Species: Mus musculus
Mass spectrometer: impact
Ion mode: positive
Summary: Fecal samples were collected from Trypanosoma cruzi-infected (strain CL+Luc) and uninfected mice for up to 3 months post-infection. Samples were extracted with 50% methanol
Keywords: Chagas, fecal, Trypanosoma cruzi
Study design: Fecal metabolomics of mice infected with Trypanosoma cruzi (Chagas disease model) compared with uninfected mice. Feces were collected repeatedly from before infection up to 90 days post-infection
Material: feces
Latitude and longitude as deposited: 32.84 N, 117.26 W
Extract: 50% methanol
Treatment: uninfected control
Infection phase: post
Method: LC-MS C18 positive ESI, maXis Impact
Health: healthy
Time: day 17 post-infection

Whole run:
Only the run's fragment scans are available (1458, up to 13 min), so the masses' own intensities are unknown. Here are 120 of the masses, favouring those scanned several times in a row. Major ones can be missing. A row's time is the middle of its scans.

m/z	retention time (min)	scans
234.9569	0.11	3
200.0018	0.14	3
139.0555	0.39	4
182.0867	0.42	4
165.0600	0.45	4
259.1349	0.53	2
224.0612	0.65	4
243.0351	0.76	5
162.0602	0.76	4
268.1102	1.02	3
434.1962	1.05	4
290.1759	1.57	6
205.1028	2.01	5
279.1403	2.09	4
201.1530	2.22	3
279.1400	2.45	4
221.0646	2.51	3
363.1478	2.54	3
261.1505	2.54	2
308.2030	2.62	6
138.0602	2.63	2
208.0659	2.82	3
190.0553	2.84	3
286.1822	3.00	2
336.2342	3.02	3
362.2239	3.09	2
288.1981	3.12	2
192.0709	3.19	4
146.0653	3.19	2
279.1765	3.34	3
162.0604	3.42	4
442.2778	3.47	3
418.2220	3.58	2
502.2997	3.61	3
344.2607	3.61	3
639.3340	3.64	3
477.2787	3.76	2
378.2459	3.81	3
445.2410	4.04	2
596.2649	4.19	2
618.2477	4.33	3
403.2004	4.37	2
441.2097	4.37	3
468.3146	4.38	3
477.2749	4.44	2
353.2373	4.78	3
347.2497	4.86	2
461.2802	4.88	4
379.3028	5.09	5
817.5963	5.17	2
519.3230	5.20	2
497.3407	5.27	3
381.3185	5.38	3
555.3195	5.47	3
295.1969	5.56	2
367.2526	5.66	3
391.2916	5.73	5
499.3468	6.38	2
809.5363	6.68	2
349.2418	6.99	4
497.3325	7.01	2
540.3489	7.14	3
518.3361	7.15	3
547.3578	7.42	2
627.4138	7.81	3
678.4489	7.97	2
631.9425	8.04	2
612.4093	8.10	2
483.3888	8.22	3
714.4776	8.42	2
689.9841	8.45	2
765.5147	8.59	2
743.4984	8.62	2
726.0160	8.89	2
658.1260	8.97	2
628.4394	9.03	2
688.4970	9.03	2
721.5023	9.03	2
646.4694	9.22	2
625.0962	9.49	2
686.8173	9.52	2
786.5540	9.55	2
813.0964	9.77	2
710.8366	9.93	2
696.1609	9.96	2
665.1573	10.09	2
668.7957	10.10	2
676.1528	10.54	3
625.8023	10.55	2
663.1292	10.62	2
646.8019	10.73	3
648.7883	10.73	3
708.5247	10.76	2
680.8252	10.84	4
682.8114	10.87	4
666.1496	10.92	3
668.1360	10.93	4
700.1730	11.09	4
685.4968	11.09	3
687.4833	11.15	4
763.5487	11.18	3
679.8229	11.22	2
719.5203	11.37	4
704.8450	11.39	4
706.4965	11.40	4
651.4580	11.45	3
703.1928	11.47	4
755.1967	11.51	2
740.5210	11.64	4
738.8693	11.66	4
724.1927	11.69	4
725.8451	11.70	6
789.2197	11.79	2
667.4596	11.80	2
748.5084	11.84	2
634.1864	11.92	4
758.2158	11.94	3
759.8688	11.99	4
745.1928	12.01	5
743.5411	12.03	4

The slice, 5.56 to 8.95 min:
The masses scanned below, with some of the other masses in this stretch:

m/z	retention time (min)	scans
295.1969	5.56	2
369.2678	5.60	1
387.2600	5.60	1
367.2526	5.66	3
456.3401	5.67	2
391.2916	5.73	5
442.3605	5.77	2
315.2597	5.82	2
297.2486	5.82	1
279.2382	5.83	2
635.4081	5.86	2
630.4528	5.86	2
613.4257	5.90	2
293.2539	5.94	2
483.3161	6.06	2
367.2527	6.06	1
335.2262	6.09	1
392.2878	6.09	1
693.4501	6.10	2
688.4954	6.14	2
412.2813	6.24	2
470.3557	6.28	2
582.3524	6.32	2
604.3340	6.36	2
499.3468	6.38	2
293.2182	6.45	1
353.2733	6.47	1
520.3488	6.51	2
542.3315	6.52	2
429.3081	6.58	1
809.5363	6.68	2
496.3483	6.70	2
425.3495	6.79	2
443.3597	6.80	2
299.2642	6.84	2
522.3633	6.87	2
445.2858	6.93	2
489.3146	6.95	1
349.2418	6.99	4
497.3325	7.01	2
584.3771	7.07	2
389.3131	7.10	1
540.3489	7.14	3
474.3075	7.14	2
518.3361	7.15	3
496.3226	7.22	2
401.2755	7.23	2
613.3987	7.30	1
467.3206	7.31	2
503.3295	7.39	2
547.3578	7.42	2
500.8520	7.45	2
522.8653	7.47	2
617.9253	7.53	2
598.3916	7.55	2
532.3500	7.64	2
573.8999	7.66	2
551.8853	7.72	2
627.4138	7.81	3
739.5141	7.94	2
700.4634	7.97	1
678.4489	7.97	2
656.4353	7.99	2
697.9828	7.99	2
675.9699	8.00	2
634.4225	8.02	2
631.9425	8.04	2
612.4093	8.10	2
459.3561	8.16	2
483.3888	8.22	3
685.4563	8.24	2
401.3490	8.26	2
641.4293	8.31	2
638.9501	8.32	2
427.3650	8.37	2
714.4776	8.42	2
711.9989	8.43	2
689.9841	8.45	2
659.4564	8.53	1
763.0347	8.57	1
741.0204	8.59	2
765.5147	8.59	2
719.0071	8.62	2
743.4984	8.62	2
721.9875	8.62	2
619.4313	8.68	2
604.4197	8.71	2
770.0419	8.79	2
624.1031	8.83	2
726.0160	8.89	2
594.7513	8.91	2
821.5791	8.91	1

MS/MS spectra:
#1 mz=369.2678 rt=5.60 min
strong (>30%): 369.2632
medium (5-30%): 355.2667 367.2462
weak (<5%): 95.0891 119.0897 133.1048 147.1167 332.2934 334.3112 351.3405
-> Ion formula probably C21H37O5+. This scan alone may not settle the call.

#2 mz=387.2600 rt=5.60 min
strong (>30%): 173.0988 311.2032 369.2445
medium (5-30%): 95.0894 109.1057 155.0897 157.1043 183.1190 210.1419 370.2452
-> Formula: undetermined. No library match.

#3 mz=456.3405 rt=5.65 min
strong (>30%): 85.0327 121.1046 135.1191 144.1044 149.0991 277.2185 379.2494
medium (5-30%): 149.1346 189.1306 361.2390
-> Low-mass fragments fit 149.1346 C11H17+, 135.1191 C10H15+. Formula: undetermined. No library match.

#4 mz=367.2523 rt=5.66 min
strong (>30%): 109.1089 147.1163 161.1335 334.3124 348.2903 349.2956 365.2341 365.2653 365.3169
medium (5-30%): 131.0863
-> Low-mass fragments fit 161.1335 C12H17+, 131.0863 C10H11+. Formula: undetermined. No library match.

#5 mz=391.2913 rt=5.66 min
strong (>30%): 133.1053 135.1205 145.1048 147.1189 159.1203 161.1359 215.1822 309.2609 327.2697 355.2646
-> Formula: undetermined. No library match.

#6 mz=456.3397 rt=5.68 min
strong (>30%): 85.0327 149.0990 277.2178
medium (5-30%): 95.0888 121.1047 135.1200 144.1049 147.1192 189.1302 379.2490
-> Ion formula probably C25H46NO6+.

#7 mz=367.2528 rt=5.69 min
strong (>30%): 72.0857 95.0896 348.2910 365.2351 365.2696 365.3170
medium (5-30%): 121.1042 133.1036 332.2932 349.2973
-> Formula: undetermined. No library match.

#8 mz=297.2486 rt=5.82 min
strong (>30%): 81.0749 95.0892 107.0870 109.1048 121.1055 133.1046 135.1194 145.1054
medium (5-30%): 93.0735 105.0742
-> Formula: undetermined. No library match.

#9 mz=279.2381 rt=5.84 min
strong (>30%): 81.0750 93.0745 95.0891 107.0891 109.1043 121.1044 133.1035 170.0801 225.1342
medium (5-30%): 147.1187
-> Formula: undetermined. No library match.

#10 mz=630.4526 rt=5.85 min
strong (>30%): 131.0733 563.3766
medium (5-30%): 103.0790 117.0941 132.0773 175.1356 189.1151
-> The ion is C30H64NO12+. Estimated probability 0.98.

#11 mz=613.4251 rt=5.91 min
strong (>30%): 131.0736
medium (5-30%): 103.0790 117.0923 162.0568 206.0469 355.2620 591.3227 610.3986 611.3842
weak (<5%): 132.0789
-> Ion formula probably C30H61O12+. This scan alone may not settle the call. Much of the strong signal is not assigned to this ion.

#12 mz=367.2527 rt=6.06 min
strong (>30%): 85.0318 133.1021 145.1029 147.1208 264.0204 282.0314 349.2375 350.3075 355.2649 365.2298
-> Ion formula probably C21H35O5+. This scan alone may not settle the call.

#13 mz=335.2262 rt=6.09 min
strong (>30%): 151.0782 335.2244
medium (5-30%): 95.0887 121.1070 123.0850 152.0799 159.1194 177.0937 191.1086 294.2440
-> Tentative formulas, best first: C17H35O4S+ 0.13. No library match.

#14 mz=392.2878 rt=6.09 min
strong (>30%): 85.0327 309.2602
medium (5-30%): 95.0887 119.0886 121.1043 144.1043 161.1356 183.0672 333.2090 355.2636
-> Ion formula probably C24H39O4+. The selected precursor is its M+1 isotope peak.

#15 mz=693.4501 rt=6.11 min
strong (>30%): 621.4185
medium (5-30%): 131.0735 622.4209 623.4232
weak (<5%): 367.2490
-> Ion formula probably C33H66NaO13+. This ion alone may not settle the call. Estimated probability 0.51.
Peak assignments:
- 621.4185 = C30H62NaO11+ loss of C3H4O2

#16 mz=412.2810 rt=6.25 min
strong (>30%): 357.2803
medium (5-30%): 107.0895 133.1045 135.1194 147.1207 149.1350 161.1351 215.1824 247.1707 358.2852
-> Formula: undetermined. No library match.

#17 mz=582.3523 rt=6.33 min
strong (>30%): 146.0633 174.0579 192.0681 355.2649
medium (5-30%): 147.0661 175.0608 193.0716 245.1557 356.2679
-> Ion formula probably C30H50N3O6S+. The selected precursor is its M+2 isotope peak. Estimated probability 0.54.

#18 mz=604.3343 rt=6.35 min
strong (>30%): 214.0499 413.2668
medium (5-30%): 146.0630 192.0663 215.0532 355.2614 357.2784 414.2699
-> Ion formula probably C34H47NNaO7+. Estimated probability 0.64.
Peak assignments:
- 192.0663 = C10H10NO3+
- 355.2614 = C22H36NaO2+
- 413.2668 = C24H38NaO4+
Structure candidates for C34H47NO7 [M+Na]+, most likely first:
- CC(CCC(=O)O)C1CCC2C3C(O)CC4CC(OC(=O)CC5C(=O)Nc6ccccc65)CCC4(C)C3CC(O)C12C (in silico) (0.23)
- other (0.77)

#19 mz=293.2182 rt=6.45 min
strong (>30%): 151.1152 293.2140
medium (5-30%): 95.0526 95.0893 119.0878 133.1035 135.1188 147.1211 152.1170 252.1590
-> Formula: undetermined. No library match.

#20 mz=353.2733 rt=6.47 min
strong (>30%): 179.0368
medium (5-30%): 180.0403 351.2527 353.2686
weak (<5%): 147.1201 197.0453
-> Ion formula probably C21H37O4+. This scan alone may not settle the call. Much of the strong signal is not assigned to this ion.

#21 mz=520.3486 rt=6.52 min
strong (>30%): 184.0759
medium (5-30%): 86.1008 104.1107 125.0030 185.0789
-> Likely formula C26H50NO7P ([M+H]+, ion C26H51NO7P+). Estimated probability 0.98.

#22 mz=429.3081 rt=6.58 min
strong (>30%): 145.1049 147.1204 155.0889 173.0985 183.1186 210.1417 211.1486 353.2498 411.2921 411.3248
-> Formula: undetermined. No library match.

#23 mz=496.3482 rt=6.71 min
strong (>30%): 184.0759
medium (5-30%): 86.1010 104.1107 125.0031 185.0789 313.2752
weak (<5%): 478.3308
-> The ion is C24H51NO7P+. Estimated probability 0.99. Class: Glycerophospholipids.
Peak assignments:
- 313.2752 = C19H37O3+
- 478.3308 = C24H49NO6P+ loss of H2O

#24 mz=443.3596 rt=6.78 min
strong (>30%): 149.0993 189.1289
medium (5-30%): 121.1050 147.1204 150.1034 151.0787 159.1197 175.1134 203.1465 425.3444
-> Tentative formulas, best first: C26H51O3S+ 0.09. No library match.

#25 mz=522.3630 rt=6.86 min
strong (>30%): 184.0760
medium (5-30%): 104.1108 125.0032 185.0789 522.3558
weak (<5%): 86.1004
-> The ion is C26H53NO7P+. Estimated probability 1.00. Class: Glycerophospholipids.

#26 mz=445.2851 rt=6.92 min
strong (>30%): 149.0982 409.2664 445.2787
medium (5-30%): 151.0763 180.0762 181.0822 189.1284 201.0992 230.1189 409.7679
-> Neutral losses: 2 H2O to 409.2664. Formula: undetermined. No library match.

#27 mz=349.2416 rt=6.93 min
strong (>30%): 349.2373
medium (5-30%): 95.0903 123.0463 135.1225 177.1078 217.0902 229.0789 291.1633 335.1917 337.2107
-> Ion formula probably C21H33O4+. This scan alone may not settle the call.

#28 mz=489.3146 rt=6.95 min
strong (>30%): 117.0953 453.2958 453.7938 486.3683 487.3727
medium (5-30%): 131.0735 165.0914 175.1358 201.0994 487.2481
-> Neutral losses: 2 H2O to 453.2958. Formula: undetermined. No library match.

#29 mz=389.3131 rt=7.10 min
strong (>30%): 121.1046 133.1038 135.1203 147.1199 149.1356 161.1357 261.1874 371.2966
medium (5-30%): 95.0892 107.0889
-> Formula: undetermined. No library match.

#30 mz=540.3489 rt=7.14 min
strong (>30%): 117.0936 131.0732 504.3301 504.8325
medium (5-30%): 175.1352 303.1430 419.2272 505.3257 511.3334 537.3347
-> Neutral losses: 2 H2O to 504.3301. Formula: undetermined. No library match.

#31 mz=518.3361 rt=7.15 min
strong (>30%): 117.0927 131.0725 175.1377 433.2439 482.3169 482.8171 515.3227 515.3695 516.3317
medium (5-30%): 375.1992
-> Neutral losses: 2 H2O to 482.3169. Low-mass fragments fit 117.0927 C6H13O2+. Formula: undetermined. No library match.

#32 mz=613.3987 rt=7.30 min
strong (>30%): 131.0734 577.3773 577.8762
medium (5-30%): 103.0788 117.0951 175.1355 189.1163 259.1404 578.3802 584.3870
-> Neutral losses: 2 H2O to 577.3773. Formula: undetermined. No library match.

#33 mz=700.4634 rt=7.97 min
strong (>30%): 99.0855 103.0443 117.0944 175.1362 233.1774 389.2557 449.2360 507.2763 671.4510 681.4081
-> Formula: undetermined. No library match.

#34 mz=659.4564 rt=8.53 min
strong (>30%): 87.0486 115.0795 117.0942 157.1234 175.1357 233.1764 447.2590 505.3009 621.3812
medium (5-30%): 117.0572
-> Formula: undetermined. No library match.

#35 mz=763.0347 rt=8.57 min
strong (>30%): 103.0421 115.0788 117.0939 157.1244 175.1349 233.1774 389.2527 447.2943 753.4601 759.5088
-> Low-mass fragments fit 157.1244 C9H17O2+. Formula: undetermined. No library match.

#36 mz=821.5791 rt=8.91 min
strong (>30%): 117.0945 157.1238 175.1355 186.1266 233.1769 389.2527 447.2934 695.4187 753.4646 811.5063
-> Formula: undetermined. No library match.

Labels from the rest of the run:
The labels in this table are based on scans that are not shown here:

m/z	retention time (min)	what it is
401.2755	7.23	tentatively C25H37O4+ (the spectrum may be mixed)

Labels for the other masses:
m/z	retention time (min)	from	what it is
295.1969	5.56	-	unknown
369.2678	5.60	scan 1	tentatively C21H37O5+
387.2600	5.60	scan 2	unknown
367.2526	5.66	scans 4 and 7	unknown
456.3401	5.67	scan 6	tentatively C25H46NO6+
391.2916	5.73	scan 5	unknown
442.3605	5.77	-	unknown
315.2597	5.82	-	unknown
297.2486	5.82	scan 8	unknown
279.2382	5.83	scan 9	unknown
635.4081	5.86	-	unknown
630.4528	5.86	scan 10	C30H64NO12+
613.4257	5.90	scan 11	tentatively C30H61O12+ (the spectrum may be mixed)
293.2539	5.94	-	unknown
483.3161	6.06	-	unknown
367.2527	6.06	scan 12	tentatively C21H35O5+
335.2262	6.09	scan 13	unknown
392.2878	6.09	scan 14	perhaps an isotope peak of C24H39O4+
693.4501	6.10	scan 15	tentatively C33H66NaO13+
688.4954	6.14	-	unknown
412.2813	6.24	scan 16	unknown
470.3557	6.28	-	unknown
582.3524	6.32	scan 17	perhaps an isotope peak of C30H50N3O6S+
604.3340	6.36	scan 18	tentatively C34H47NNaO7+
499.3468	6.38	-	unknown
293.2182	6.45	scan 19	unknown
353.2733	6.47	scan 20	tentatively C21H37O4+ (the spectrum may be mixed)
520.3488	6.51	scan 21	probably C26H50NO7P [M+H]+
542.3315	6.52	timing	probably [M+Na]+ of the molecule that gives 520.3488 (C26H50NO7P)
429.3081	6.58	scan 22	unknown
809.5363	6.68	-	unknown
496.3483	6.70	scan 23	C24H51NO7P+
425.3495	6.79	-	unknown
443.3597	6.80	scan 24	unknown
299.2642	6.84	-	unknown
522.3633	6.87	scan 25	C26H53NO7P+
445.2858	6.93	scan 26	unknown
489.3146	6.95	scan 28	unknown
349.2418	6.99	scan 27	tentatively C21H33O4+
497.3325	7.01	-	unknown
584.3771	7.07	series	probably an ethoxylated polymer, in a series 44.026 Da apart in neutral mass
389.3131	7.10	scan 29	unknown
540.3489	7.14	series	probably an ethoxylated polymer, in a series 44.026 Da apart in neutral mass
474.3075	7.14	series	probably an ethoxylated polymer, in a series 44.026 Da apart in neutral mass
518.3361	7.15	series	probably an ethoxylated polymer, in a series 44.026 Da apart in neutral mass
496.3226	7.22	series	probably an ethoxylated polymer, in a series 44.026 Da apart in neutral mass
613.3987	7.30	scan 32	unknown
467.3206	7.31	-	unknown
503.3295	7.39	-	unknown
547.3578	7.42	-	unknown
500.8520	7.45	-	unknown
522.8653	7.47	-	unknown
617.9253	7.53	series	probably an ethoxylated polymer, in a series 44.026 Da apart in neutral mass
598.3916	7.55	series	probably an ethoxylated polymer, in a series 44.026 Da apart in neutral mass
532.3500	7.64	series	probably an ethoxylated polymer, in a series 44.026 Da apart in neutral mass
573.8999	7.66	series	probably an ethoxylated polymer, in a series 44.026 Da apart in neutral mass
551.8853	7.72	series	probably an ethoxylated polymer, in a series 44.026 Da apart in neutral mass
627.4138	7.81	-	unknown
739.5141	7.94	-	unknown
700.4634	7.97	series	probably an ethoxylated polymer, in a series 44.026 Da apart in neutral mass
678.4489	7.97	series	probably an ethoxylated polymer, in a series 44.026 Da apart in neutral mass
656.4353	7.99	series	probably an ethoxylated polymer, in a series 44.026 Da apart in neutral mass
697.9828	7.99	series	probably an ethoxylated polymer, in a series 44.026 Da apart in neutral mass
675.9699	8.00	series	probably an ethoxylated polymer, in a series 44.026 Da apart in neutral mass
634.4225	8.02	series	probably an ethoxylated polymer, in a series 44.026 Da apart in neutral mass
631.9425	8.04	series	probably an ethoxylated polymer, in a series 44.026 Da apart in neutral mass
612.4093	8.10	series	probably an ethoxylated polymer, in a series 44.026 Da apart in neutral mass
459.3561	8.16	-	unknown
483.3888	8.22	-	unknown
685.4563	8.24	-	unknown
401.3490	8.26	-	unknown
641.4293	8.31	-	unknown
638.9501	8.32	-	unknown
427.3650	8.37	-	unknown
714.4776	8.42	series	probably an ethoxylated polymer, in a series 44.026 Da apart in neutral mass
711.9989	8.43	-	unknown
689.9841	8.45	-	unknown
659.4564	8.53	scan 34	unknown
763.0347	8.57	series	probably an ethoxylated polymer, in a series 44.026 Da apart in neutral mass
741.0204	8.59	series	probably an ethoxylated polymer, in a series 44.026 Da apart in neutral mass
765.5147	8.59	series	probably an ethoxylated polymer, in a series 44.026 Da apart in neutral mass
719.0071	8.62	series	probably an ethoxylated polymer, in a series 44.026 Da apart in neutral mass
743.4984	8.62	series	probably an ethoxylated polymer, in a series 44.026 Da apart in neutral mass
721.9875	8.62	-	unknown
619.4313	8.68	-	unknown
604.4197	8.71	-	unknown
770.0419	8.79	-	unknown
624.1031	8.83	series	probably an ethoxylated polymer, in a series 44.026 Da apart in neutral mass
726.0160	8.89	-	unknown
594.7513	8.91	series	probably an ethoxylated polymer, in a series 44.026 Da apart in neutral mass
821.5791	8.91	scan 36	unknown

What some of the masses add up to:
- At 6.51 min, 2 masses probably come from one molecule, C26H50NO7P: 520.3488 [M+H]+ and 542.3315 [M+Na]+.